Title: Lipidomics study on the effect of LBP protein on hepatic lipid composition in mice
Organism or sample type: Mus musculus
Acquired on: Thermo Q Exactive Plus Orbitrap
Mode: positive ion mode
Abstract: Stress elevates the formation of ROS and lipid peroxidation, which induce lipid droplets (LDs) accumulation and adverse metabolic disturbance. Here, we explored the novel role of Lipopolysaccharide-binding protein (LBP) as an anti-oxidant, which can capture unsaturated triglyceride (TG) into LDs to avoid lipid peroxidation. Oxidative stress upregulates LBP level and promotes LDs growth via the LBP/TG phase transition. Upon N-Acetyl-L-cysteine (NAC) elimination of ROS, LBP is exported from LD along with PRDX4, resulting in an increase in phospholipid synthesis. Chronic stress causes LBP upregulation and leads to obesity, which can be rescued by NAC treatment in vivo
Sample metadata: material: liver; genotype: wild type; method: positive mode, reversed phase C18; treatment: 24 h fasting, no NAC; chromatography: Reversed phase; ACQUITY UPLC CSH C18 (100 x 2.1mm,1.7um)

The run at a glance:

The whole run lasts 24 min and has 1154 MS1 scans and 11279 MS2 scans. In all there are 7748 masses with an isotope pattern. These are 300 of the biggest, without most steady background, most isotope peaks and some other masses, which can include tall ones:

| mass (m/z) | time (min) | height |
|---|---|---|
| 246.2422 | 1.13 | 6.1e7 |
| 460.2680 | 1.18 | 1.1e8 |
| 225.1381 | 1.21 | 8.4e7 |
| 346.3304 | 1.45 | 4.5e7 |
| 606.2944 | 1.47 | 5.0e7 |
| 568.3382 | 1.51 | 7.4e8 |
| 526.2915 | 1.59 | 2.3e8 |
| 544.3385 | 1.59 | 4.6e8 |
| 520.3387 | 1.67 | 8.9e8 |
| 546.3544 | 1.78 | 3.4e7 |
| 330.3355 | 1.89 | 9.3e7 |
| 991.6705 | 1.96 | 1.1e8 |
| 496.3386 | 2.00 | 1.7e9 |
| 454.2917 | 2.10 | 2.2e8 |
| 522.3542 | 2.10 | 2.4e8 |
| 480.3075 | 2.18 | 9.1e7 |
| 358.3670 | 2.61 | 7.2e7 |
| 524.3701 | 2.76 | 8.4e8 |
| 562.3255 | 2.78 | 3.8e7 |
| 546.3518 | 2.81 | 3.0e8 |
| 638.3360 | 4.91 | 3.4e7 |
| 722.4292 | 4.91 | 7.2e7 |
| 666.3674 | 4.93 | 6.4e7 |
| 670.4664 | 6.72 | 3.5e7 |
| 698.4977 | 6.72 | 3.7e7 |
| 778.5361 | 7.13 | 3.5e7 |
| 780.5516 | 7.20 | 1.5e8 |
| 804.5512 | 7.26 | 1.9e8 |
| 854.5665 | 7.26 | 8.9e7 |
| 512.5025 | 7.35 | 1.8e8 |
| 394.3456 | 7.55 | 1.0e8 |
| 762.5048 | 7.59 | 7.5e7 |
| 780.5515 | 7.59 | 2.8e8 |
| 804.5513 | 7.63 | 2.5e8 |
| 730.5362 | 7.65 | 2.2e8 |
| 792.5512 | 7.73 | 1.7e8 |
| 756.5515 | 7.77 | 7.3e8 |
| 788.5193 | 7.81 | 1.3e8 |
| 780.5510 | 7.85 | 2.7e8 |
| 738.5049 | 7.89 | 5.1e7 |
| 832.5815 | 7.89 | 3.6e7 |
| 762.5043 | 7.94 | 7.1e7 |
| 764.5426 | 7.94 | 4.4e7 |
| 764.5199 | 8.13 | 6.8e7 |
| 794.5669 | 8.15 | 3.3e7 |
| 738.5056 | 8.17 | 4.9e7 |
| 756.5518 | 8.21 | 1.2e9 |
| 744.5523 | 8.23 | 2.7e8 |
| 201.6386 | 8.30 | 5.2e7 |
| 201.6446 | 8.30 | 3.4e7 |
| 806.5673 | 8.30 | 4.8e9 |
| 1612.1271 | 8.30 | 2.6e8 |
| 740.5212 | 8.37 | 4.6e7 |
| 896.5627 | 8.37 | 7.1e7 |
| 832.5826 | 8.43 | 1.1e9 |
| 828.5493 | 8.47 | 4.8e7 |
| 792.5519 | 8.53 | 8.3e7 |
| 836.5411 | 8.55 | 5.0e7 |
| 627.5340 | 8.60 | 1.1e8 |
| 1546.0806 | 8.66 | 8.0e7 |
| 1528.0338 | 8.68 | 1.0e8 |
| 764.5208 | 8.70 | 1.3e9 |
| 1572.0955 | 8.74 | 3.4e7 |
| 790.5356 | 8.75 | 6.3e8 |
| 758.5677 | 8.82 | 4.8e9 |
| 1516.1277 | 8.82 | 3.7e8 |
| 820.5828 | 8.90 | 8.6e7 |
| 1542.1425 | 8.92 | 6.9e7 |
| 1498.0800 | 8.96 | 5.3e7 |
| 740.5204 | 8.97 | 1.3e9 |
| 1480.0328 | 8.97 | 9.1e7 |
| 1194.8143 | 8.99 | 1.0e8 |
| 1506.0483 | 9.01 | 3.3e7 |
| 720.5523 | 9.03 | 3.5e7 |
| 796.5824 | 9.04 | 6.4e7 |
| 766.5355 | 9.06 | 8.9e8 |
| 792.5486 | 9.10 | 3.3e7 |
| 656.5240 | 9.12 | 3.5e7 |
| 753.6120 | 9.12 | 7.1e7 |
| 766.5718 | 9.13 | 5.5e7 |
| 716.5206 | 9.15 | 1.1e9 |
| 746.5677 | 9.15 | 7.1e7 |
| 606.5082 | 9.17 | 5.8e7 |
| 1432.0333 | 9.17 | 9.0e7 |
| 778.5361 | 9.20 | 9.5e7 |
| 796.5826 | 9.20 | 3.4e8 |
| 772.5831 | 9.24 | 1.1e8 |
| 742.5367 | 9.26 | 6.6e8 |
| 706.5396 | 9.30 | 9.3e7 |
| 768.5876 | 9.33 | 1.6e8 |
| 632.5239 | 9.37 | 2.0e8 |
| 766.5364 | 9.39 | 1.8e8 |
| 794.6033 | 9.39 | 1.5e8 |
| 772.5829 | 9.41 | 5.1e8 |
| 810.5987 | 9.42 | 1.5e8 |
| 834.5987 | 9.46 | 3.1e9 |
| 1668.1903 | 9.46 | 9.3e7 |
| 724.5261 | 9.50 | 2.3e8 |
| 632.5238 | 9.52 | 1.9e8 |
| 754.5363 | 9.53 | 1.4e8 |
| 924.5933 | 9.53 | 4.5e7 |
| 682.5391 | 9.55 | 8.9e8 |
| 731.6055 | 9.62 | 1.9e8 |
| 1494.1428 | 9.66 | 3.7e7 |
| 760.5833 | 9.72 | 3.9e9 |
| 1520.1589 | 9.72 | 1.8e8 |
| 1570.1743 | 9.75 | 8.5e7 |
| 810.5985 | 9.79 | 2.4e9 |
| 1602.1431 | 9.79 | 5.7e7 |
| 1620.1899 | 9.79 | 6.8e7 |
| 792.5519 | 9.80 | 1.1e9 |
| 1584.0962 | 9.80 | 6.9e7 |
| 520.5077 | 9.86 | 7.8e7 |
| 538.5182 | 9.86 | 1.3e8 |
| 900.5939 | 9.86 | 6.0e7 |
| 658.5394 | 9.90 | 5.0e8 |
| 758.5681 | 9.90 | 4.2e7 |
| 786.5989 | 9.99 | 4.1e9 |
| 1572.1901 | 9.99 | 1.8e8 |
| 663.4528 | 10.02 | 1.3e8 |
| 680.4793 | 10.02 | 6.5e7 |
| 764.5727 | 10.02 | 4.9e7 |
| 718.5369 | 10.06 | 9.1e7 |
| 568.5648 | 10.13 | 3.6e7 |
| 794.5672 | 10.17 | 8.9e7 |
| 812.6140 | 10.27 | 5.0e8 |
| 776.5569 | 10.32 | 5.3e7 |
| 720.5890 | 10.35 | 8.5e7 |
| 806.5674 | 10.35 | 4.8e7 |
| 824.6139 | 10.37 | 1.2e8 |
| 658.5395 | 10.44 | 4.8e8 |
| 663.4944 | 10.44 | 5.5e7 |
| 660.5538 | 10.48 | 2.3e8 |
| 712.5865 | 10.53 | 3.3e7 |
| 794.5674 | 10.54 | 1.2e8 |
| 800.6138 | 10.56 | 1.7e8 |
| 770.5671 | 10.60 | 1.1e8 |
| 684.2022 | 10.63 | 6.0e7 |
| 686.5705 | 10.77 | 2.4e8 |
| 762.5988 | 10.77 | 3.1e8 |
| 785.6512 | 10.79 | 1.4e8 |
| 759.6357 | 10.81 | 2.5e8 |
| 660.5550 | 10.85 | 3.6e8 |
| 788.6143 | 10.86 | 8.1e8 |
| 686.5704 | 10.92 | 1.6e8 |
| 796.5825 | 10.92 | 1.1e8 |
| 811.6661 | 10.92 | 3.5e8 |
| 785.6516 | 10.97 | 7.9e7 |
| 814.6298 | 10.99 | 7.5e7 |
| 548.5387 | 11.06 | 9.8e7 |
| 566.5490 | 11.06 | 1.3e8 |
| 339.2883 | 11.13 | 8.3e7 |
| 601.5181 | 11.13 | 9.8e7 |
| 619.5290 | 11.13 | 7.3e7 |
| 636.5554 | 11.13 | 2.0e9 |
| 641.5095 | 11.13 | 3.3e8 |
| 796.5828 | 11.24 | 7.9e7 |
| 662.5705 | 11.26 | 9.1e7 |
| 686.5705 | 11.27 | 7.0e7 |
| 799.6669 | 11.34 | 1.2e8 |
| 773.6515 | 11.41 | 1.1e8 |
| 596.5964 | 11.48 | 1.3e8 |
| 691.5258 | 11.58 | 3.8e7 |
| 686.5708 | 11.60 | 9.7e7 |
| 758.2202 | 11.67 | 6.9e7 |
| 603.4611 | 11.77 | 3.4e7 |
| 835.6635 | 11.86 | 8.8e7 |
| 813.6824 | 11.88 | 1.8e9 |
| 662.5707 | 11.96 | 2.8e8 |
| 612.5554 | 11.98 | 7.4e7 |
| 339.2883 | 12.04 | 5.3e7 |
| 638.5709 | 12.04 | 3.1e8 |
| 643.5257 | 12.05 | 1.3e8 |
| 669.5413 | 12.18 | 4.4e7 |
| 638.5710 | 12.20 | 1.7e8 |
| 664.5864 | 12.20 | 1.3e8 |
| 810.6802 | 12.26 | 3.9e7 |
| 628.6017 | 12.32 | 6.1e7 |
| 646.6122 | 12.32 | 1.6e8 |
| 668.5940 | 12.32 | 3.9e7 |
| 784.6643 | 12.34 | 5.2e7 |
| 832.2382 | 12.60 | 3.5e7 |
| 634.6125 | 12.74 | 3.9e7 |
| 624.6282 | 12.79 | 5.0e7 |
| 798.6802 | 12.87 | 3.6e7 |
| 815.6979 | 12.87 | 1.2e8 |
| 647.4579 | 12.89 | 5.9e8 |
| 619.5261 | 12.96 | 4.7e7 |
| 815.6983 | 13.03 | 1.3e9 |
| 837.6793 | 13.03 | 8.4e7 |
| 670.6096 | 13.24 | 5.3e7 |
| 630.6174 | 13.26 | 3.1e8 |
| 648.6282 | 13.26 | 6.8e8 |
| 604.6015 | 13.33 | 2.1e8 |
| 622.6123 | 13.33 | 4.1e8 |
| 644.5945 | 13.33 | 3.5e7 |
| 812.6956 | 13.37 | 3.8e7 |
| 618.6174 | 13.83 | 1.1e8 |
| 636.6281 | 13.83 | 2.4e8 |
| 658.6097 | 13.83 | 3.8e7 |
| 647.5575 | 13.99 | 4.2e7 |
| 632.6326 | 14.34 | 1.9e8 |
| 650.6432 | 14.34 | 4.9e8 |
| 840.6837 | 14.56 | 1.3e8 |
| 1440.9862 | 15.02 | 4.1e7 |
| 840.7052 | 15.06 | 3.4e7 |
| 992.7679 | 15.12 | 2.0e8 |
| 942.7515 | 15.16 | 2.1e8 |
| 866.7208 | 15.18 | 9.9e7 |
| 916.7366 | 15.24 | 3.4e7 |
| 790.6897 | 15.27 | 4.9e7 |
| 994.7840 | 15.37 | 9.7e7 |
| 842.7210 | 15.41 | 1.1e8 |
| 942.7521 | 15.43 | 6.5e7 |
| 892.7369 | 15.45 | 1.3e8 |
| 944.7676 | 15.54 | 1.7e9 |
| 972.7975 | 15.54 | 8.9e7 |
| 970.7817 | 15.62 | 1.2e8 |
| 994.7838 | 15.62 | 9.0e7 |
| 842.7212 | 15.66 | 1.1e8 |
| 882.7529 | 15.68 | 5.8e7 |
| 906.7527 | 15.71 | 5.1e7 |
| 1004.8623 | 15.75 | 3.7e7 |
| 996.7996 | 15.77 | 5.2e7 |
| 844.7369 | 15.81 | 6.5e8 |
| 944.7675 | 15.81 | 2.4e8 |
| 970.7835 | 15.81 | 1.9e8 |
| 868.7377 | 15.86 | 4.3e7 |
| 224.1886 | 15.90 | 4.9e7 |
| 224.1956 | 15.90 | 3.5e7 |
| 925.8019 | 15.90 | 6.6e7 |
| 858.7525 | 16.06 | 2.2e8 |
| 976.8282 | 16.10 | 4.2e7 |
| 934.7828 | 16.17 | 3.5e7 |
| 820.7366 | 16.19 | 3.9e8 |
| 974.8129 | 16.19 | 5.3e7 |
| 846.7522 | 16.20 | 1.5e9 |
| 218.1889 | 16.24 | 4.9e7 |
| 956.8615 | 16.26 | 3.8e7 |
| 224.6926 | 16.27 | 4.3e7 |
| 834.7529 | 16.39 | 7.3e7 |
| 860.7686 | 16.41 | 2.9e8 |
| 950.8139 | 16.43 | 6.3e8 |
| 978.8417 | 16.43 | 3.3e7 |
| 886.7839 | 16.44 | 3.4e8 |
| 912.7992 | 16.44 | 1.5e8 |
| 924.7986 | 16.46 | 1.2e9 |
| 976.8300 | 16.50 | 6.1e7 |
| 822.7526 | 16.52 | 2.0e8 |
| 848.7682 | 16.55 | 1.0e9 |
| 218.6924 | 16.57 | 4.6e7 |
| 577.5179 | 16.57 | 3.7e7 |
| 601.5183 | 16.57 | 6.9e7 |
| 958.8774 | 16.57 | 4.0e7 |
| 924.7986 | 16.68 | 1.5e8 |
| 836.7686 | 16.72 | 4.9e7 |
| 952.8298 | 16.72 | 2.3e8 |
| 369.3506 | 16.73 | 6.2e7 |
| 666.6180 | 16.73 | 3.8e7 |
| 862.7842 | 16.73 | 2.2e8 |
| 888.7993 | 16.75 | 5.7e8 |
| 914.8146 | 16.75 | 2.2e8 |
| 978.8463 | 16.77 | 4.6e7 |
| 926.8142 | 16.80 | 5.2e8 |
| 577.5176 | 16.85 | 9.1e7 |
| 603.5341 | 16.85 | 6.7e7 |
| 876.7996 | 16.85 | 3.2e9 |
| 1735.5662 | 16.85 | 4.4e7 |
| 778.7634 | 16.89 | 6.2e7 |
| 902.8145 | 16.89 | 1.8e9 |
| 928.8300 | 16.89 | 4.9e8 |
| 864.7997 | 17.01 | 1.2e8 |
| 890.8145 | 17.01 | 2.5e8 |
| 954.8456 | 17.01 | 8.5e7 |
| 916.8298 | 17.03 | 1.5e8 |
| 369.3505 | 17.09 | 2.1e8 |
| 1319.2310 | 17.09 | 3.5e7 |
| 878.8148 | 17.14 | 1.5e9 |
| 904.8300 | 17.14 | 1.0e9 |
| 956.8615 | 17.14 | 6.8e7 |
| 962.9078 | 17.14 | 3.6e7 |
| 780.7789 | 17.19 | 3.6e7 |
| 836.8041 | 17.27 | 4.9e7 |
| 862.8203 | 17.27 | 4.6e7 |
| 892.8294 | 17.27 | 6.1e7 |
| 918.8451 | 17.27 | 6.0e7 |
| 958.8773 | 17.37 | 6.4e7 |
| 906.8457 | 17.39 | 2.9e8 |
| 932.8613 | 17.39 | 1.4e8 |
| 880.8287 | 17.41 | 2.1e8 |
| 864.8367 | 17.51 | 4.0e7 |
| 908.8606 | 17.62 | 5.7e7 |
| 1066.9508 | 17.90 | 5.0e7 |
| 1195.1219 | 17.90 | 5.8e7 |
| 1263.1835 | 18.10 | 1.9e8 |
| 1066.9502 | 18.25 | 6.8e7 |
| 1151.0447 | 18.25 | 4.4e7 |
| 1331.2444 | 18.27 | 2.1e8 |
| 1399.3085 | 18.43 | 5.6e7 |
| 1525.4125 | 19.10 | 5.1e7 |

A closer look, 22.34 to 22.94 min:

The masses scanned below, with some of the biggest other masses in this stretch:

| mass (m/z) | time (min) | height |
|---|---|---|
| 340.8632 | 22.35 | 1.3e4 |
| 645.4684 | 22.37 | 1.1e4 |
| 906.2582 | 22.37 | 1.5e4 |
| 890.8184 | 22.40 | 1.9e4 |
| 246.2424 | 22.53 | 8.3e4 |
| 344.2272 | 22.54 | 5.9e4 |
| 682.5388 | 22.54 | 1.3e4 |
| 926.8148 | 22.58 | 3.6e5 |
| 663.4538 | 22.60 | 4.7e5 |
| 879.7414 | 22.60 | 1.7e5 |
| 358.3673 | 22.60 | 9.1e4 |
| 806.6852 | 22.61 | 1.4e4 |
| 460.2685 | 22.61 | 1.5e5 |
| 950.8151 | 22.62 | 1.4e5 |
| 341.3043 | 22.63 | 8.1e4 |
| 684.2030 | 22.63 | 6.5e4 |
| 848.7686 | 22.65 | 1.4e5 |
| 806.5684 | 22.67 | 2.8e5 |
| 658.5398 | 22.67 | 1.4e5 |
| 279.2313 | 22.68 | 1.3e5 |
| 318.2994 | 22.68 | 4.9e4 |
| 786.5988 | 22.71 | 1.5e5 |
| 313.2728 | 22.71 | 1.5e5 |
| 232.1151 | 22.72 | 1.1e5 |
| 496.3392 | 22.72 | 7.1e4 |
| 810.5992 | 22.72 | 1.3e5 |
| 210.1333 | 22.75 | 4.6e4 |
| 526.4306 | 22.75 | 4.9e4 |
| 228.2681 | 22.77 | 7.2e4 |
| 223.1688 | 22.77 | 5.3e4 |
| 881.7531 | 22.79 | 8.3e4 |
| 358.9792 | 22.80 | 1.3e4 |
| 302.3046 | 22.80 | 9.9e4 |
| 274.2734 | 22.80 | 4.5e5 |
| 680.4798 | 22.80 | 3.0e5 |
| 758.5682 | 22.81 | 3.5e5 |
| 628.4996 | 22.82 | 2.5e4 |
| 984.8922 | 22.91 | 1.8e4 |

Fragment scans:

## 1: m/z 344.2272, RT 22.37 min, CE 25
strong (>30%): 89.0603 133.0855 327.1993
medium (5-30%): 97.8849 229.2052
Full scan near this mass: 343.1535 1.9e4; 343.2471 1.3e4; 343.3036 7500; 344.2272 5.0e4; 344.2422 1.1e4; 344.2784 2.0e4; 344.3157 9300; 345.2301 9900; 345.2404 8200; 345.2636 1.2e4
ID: Best structure, with high confidence: heptaethylene glycol, OCCOCCOCCOCCOCCOCCOCCO (C14H30O8, [M+NH4]+). Estimated probability 0.97.
Annotated peaks:
  133.0855 = C6H13O3+
  89.0603 = C4H9O2+
Ranked candidates for C14H30O8 [M+NH4]+:
  heptaethylene glycol, OCCOCCOCCOCCOCCOCCOCCO, p=97%
  other, p=3%

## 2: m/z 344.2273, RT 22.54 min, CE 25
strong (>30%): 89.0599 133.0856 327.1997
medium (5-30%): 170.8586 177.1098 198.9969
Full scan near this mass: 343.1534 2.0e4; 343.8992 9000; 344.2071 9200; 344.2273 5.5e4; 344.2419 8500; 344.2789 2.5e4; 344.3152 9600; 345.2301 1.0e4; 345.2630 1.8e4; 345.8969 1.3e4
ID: [M+NH4]+ of C14H30O8, probably heptaethylene glycol, OCCOCCOCCOCCOCCOCCOCCO. This scan alone may not settle the call. Estimated probability 0.90. The spectrum may be mixed.
Annotated peaks:
  133.0856 = C6H13O3+
  89.0599 = C4H9O2+
Ranked candidates for C14H30O8 [M+NH4]+:
  heptaethylene glycol, OCCOCCOCCOCCOCCOCCOCCO, p=90%
  other, p=10%

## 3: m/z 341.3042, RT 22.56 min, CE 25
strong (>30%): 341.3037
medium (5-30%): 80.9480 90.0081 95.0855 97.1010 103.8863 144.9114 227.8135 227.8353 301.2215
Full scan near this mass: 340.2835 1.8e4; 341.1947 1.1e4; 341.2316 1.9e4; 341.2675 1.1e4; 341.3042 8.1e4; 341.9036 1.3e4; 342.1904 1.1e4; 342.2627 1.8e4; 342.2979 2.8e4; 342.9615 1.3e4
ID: Tentative composition C21H41O3+. May be an in-source fragment.

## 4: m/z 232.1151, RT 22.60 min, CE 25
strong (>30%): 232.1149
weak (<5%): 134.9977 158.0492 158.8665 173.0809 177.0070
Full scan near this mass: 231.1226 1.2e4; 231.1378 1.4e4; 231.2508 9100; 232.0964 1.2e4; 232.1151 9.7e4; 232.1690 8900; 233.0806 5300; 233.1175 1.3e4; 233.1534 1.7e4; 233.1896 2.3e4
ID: Tentative composition C8H19NNaO5+. This ion alone may not settle the call.

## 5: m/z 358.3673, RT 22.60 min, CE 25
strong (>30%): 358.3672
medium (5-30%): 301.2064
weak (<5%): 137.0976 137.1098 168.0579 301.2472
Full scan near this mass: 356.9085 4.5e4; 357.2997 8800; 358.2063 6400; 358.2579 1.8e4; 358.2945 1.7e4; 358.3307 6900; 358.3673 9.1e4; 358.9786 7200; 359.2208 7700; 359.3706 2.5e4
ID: Tentative composition C22H48NO2+. This scan alone may not settle the call.

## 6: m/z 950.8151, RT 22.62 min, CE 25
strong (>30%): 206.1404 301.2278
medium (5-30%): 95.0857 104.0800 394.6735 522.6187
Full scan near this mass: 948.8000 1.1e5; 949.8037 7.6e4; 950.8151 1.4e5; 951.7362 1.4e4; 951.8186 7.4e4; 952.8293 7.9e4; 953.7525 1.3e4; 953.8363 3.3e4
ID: Tentative composition C61H108NO6+.

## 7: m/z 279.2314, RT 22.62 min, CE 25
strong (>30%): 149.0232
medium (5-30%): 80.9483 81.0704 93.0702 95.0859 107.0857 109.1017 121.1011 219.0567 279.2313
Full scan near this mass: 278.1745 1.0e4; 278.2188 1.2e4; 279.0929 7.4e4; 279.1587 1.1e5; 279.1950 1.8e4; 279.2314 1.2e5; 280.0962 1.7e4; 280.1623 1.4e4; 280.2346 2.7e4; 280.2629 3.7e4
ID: Composition C18H31O2+; not identified further. The spectrum may be mixed.

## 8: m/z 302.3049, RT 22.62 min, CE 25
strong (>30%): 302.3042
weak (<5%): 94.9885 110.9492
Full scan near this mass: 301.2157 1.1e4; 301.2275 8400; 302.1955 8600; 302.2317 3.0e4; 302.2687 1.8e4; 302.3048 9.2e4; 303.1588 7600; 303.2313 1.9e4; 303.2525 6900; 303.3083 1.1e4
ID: Tentative composition C18H40NO2+. This scan alone may not settle the call.

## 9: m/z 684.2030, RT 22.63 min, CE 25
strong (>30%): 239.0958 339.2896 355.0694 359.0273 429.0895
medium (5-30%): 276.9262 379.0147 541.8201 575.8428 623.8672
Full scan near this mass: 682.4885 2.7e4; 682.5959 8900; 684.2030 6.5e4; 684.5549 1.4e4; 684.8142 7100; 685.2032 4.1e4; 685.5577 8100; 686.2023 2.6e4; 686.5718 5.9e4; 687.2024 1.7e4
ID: Reads as siloxane background ion. Estimated probability 0.95.

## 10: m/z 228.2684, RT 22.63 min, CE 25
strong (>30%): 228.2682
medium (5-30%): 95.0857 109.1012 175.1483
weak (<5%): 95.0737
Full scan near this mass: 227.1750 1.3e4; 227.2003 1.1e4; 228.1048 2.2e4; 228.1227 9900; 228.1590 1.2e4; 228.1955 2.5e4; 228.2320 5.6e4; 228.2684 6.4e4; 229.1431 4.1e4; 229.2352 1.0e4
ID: Tentative composition C15H34N+. The spectrum may be mixed.

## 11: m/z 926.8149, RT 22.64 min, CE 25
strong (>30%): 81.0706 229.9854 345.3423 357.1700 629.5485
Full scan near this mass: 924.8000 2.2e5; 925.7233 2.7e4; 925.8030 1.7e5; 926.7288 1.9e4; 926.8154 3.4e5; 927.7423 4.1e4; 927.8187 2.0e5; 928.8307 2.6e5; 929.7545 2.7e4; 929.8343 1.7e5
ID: C59H108NO6+; most likely C59H104O6 as [M+NH4]+. No structure assigned. Estimated probability 0.85. Class: Glycerolipids.
Annotated peaks:
  629.5485 = C41H73O4+
  357.1700 = C21H25O5+
  81.0706 = C6H9+

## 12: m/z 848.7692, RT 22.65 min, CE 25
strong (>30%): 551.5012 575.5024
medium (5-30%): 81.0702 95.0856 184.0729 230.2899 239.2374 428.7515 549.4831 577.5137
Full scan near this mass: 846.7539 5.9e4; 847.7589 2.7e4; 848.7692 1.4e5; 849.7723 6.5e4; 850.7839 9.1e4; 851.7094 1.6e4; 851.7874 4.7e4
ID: triacylglycerol; TG 50:2; C53H98O6; [M+NH4]+. Only the total of carbons and double bonds is known.
Annotated peaks:
  575.5024 = C37H67O4+
  239.2374 = C16H31O+
  95.0856 = C7H11+
  81.0702 = C6H9+

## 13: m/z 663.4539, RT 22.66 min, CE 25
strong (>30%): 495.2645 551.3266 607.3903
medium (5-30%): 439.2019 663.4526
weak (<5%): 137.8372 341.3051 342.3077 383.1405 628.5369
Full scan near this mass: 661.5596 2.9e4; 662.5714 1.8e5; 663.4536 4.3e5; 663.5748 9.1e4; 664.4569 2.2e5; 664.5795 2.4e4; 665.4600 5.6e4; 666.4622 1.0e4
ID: [M+H]+, C42H63O4P, CC(C)(C)c1ccc(OP(=O)(Oc2ccc(C(C)(C)C)cc2C(C)(C)C)Oc2ccc(C(C)(C)C)cc2C(C)(C)C)c(C(C)(C)C)c1, Tris(2,4-di-tert-butylphenyl)phosphate [level 2] Stereochemistry is not determined.
Annotated peaks:
  663.4526 = C42H64O4P+ precursor
  607.3903 = C38H56O4P+ (C4H8 lost)
  495.2645 = C30H40O4P+
  439.2019 = C26H32O4P+
  383.1405 = C22H24O4P+

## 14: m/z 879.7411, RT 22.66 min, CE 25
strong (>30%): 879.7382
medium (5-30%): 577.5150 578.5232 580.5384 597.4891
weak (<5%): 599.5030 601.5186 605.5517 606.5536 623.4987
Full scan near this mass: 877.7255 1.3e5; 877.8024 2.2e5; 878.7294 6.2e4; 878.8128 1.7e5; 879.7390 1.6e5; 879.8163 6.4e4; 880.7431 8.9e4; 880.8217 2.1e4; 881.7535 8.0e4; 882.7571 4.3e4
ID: Composition C55H100NaO6+; not identified further. This scan alone may not settle the call. Estimated probability 0.95.
Annotated peaks:
  879.7382 = C55H100NaO6+ precursor
  577.5150 = C35H70NaO4+

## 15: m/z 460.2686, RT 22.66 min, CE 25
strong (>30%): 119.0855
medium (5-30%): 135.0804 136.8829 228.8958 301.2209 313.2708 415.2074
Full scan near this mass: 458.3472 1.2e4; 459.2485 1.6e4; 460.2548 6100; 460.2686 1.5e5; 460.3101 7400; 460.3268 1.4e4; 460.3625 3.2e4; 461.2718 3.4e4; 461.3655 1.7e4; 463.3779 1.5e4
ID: Tentative composition C26H38NO6+. This scan alone may not settle the call. Estimated probability 0.85.
Annotated peaks:
  135.0804 = C9H11O+
  119.0855 = C9H11+

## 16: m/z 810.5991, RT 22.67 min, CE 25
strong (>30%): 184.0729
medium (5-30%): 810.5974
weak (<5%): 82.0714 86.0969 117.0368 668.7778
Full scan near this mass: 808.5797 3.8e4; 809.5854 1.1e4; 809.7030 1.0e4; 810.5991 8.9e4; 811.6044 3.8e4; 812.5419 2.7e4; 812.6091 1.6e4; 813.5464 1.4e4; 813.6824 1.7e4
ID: Lipid: PC 38:4 (C46H84NO8P, [M+H]+). Only the total of carbons and double bonds is known.
Annotated peaks:
  810.5974 = C46H85NO8P+ precursor
  184.0729 = C5H15NO4P+
  86.0969 = C5H12N+

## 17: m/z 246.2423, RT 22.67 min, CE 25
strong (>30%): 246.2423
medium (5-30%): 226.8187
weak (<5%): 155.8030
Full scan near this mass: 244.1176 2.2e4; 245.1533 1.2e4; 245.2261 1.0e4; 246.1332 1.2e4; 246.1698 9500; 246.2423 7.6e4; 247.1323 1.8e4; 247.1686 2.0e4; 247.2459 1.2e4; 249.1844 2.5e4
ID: Tentative composition C14H32NO2+. This scan alone may not settle the call.

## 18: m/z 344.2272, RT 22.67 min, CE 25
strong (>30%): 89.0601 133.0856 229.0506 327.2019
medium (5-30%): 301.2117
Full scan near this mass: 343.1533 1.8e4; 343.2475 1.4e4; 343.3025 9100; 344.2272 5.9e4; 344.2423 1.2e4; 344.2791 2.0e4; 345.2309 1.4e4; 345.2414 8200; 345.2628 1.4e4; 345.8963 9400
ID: Best structure, with high confidence: heptaethylene glycol, OCCOCCOCCOCCOCCOCCOCCO (C14H30O8, [M+NH4]+). Estimated probability 0.97.
Annotated peaks:
  327.2019 = C14H31O8+ (NH3 lost)
  133.0856 = C6H13O3+
  89.0601 = C4H9O2+
Ranked candidates for C14H30O8 [M+NH4]+:
  heptaethylene glycol, OCCOCCOCCOCCOCCOCCOCCO, p=97%
  other, p=3%

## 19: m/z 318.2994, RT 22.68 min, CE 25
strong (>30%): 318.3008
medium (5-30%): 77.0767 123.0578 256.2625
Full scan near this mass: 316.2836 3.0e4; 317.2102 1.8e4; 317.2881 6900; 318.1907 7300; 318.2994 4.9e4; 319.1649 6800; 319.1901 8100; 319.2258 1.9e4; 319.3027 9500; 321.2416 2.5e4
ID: Tentative composition C18H40NO3+.

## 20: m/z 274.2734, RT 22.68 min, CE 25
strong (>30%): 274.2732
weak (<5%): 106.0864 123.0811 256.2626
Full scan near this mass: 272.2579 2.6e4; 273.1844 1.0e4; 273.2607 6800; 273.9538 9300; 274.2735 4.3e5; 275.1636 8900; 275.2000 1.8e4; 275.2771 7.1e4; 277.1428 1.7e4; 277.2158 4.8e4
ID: Composition C16H36NO2+; not identified further.

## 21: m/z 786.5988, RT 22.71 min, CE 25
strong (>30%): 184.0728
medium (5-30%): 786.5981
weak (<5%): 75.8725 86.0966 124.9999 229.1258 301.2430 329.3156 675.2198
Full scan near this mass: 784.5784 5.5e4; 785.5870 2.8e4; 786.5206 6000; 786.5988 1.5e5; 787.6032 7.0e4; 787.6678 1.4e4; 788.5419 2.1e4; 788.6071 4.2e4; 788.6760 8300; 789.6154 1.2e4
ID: Level 3: PC 36:2 | C44H84NO8P | [M+H]+.
Annotated peaks:
  786.5981 = C44H85NO8P+ precursor
  184.0728 = C5H15NO4P+
  86.0966 = C5H12N+

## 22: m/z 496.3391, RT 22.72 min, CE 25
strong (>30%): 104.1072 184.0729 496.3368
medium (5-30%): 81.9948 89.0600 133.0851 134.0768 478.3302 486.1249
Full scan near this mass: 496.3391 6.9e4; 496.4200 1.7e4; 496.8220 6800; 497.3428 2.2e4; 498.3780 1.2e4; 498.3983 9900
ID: [M+H]+ of LPC 16:0, C24H50NO7P (rule-based lipid annotation). Branching and the place of the chain on the backbone are not determined.
Annotated peaks:
  496.3368 = C24H51NO7P+ precursor
  478.3302 = C24H49NO6P+ (H2O lost)
  184.0729 = C5H15NO4P+
  104.1072 = C5H14NO+

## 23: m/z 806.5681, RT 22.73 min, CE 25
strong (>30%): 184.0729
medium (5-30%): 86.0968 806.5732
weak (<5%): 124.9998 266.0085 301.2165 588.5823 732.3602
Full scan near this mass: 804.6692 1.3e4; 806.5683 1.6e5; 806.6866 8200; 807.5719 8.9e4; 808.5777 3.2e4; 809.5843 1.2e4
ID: Fragments are those of a phosphatidylcholine. Mass fits PC 38:6, C46H80NO8P, as [M+H]+.
Annotated peaks:
  806.5732 = C46H81NO8P+ precursor
  184.0729 = C5H15NO4P+
  86.0968 = C5H12N+

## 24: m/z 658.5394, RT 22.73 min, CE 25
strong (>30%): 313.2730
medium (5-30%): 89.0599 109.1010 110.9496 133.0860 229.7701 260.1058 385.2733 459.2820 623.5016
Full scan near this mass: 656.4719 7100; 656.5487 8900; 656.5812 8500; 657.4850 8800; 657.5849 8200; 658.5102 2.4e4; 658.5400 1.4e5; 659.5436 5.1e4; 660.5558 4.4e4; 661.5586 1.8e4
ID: Fragments are those of a diacylglycerol. Mass fits DG 16:0_22:6, C41H68O5, as [M+NH4]+.
Annotated peaks:
  623.5016 = C41H67O4+ (H2O + NH3 lost)
  385.2733 = C25H37O3+
  313.2730 = C19H37O3+
  109.1010 = C8H13+

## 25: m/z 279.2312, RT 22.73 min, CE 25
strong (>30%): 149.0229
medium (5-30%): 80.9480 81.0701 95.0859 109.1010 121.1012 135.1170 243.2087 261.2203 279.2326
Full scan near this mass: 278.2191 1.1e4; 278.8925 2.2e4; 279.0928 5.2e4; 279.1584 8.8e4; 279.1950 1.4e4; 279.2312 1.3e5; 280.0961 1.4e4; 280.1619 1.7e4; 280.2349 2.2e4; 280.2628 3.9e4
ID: Composition C18H31O2+; not identified further. The spectrum may be mixed.

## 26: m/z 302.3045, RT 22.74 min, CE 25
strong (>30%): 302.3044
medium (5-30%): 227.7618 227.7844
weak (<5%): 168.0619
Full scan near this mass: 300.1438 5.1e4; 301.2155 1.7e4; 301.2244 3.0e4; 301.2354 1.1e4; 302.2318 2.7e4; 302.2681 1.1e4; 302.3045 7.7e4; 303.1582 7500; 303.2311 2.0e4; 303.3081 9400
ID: Tentative composition C18H40NO2+.

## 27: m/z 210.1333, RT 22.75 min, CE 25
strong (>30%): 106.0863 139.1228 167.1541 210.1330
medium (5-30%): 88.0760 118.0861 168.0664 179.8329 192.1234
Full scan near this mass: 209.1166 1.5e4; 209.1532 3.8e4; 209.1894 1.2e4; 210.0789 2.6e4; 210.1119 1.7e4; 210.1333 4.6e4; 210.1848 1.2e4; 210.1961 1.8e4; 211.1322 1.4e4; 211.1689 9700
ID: Tentatively bis-tris, OCCN(CCO)C(CO)(CO)CO (C8H19NO5, [M+H]+). The spectrum may be mixed.

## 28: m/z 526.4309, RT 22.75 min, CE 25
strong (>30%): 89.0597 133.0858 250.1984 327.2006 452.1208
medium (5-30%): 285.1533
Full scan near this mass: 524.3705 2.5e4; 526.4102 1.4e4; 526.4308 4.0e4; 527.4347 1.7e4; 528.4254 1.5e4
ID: C27H60NO8+; most likely C27H56O8 as [M+NH4]+. No structure assigned. Estimated probability 0.95. Class: Organooxygen compounds.
Annotated peaks:
  327.2006 = C14H31O8+

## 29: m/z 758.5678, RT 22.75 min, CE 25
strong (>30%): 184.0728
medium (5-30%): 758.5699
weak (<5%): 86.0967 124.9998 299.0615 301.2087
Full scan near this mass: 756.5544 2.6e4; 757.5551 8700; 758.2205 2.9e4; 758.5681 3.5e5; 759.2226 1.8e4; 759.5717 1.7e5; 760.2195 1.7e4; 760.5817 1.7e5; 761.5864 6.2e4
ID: PC 34:2, C42H80NO8P, [M+H]+; phosphatidylcholine by its class-specific fragments.
Annotated peaks:
  758.5699 = C42H81NO8P+ precursor
  184.0728 = C5H15NO4P+

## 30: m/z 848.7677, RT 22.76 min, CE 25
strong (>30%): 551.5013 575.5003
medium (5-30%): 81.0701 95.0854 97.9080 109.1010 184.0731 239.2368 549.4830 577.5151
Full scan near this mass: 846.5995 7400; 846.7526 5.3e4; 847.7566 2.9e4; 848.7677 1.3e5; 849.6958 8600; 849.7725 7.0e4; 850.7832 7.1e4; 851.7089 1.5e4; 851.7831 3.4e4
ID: Lipid: TG 50:2 (C53H98O6, [M+NH4]+). Sum composition; the individual chains are not resolved.
Annotated peaks:
  239.2368 = C16H31O+
  109.1010 = C8H13+
  95.0854 = C7H11+
  81.0701 = C6H9+

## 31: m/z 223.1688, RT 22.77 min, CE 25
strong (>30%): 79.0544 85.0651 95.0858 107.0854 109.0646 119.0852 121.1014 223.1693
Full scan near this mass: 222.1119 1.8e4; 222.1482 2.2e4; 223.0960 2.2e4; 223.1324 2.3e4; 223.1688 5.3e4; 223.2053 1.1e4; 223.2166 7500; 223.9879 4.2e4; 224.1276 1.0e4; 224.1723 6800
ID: Composition C14H23O2+; not identified further. Estimated probability 1.00.
Annotated peaks:
  223.1693 = C14H23O2+ precursor
  121.1014 = C9H13+
  119.0852 = C9H11+
  109.0646 = C7H9O+
  107.0854 = C8H11+
  95.0858 = C7H11+
  85.0651 = C5H9O+
  79.0544 = C6H7+

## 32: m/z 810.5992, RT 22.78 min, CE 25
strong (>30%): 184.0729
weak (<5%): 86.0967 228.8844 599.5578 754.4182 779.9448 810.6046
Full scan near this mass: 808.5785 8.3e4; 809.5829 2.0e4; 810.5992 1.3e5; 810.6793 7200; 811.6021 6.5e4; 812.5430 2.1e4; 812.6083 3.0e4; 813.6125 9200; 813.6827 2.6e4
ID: Lipid: PC 38:4 (C46H84NO8P, [M+H]+).
Annotated peaks:
  810.6046 = C46H85NO8P+ precursor
  184.0729 = C5H15NO4P+
  86.0967 = C5H12N+

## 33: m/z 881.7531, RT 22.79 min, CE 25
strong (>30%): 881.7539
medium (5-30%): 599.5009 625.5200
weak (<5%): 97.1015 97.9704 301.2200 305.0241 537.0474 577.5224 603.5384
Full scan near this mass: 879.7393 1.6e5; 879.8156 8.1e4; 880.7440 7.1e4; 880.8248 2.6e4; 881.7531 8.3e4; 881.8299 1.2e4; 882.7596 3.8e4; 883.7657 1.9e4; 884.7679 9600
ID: C55H102NaO6+; most likely C55H102O6 as [M+Na]+. No structure assigned. Estimated probability 0.92. Class: Glycerolipids.
Annotated peaks:
  881.7539 = C55H102NaO6+ precursor
  625.5200 = C39H70NaO4+
  603.5384 = C39H71O4+
  599.5009 = C37H68NaO4+
  577.5224 = C37H69O4+
  97.1015 = C7H13+

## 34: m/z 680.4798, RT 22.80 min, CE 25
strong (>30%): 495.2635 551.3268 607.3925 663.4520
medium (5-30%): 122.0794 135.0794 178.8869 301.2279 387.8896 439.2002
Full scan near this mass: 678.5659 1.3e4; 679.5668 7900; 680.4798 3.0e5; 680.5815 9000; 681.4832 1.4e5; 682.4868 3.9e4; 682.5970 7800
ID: Composition C42H67NO4P+; not identified further. This ion alone may not settle the call. Estimated probability 0.97.
Annotated peaks:
  663.4520 = C42H64O4P+ (NH3 lost)
  607.3925 = C38H56O4P+ (C4H11N lost)
  551.3268 = C34H48O4P+

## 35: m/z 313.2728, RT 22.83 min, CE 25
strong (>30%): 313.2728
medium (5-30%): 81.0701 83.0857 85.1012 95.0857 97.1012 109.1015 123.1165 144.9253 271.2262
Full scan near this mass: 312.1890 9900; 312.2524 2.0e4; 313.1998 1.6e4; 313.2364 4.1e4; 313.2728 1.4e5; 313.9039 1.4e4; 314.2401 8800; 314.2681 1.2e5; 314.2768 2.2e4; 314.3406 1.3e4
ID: Composition C19H37O3+; not identified further. Estimated probability 1.00. Class: Glycerolipids. May be an in-source fragment.
Annotated peaks:
  313.2728 = C19H37O3+ precursor
  271.2262 = C16H31O3+ (C3H6 lost)
  123.1165 = C9H15+
  109.1015 = C8H13+
  97.1012 = C7H13+
  95.0857 = C7H11+
  85.1012 = C6H13+
  83.0857 = C6H11+
  81.0701 = C6H9+

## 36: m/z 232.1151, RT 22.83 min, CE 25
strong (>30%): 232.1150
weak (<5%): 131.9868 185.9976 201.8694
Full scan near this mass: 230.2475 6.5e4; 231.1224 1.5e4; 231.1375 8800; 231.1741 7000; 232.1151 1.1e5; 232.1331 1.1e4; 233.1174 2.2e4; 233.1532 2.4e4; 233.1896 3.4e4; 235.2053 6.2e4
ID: Tentative composition C8H19NNaO5+. This ion alone may not settle the call.

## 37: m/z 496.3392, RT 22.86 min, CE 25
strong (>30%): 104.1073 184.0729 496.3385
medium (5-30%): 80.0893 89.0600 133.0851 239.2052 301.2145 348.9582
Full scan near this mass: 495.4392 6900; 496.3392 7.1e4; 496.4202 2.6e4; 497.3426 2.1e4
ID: Level 3: LPC 16:0 | C24H50NO7P | [M+H]+. Branching and the place of the chain on the backbone are not determined.
Annotated peaks:
  496.3385 = C24H51NO7P+ precursor
  184.0729 = C5H15NO4P+
  104.1073 = C5H14NO+

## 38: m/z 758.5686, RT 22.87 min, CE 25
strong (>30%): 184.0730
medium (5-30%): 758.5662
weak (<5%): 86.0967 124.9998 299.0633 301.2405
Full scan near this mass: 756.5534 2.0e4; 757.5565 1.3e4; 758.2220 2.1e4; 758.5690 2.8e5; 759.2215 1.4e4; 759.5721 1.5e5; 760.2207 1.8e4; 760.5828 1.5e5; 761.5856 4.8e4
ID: PC 34:2, C42H80NO8P, [M+H]+; phosphatidylcholine by its class-specific fragments.
Annotated peaks:
  758.5662 = C42H81NO8P+ precursor
  184.0730 = C5H15NO4P+

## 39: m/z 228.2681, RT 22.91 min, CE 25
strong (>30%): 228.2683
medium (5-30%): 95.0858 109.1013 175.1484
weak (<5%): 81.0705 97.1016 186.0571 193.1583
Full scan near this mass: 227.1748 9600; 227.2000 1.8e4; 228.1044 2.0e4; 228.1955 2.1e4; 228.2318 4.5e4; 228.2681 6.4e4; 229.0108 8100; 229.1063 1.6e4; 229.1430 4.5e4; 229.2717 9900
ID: Tentative composition C15H34N+. The spectrum may be mixed.

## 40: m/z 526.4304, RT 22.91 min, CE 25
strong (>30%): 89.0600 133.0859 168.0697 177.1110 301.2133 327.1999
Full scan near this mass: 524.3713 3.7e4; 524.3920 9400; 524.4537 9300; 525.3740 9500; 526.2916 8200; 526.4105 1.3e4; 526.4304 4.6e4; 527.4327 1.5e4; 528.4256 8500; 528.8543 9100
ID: Composition C27H60NO8+; not identified further. This scan alone may not settle the call.

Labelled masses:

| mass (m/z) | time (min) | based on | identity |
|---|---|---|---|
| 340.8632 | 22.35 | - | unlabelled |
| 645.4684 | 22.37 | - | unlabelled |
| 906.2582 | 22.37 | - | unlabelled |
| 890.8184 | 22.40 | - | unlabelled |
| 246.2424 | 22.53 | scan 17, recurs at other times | tentatively C14H32NO2+ (perhaps background, or a peak's tail) |
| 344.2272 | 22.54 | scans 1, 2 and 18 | heptaethylene glycol, C14H30O8 [M+NH4]+, usually a lab contaminant |
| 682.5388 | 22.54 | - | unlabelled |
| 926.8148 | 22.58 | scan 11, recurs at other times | probably C59H104O6 [M+NH4]+ (perhaps background, or a peak's tail) |
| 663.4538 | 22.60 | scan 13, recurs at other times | putatively Tris(2,4-di-tert-butylphenyl)phosphate, C42H63O4P [M+H]+, usually a lab contaminant (perhaps background, or a peak's tail) |
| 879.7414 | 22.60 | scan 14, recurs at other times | probably C55H100NaO6+ (perhaps background, or a peak's tail) |
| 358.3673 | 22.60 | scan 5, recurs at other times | tentatively C22H48NO2+ (perhaps background, or a peak's tail) |
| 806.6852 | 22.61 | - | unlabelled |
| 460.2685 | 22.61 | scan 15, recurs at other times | tentatively C26H38NO6+ (perhaps background, or a peak's tail) |
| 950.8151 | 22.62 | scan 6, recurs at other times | tentatively C61H108NO6+ (perhaps background, or a peak's tail) |
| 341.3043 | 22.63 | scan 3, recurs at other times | tentatively C21H41O3+ (perhaps background, or a peak's tail) |
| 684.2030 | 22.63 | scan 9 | probably a siloxane background ion |
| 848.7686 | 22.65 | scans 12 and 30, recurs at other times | TG 50:2, C53H98O6 [M+NH4]+ (perhaps background, or a peak's tail) |
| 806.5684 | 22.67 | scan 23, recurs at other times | PC 38:6, C46H80NO8P [M+H]+ (perhaps background, or a peak's tail) |
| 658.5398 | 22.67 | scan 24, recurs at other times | DG 16:0_22:6, C41H68O5 [M+NH4]+ (perhaps background, or a peak's tail) |
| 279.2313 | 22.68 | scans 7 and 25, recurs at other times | probably C18H31O2+ (the spectrum may be mixed) (perhaps background, or a peak's tail) |
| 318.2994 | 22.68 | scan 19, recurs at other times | tentatively C18H40NO3+ (perhaps background, or a peak's tail) |
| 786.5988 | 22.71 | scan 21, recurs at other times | PC 36:2, C44H84NO8P [M+H]+ (perhaps background, or a peak's tail) |
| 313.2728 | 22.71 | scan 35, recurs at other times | C19H37O3+ (perhaps background, or a peak's tail) |
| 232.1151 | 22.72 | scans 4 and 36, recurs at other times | tentatively C8H19NNaO5+ (perhaps background, or a peak's tail) |
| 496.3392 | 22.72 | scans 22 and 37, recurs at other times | LPC 16:0, C24H50NO7P [M+H]+ (perhaps background, or a peak's tail) |
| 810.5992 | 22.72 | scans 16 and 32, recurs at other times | PC 38:4, C46H84NO8P [M+H]+ (perhaps background, or a peak's tail) |
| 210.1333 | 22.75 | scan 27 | tentatively bis-tris, C8H19NO5 [M+H]+ (the spectrum may be mixed), usually a lab contaminant |
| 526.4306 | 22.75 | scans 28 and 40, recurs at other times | probably C27H56O8 [M+NH4]+ (perhaps background, or a peak's tail) |
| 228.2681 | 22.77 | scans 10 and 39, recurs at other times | tentatively C15H34N+ (the spectrum may be mixed) (perhaps background, or a peak's tail) |
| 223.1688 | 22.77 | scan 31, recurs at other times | C14H23O2+ (perhaps background, or a peak's tail) |
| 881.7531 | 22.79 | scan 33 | probably C55H102O6 [M+Na]+ |
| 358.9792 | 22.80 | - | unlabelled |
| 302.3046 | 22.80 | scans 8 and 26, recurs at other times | tentatively C18H40NO2+ (perhaps background, or a peak's tail) |
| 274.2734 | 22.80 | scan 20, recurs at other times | probably C16H36NO2+ (perhaps background, or a peak's tail) |
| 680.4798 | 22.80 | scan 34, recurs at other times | probably C42H67NO4P+ (perhaps background, or a peak's tail) |
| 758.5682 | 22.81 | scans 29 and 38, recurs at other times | PC 34:2, C42H80NO8P [M+H]+ (perhaps background, or a peak's tail) |
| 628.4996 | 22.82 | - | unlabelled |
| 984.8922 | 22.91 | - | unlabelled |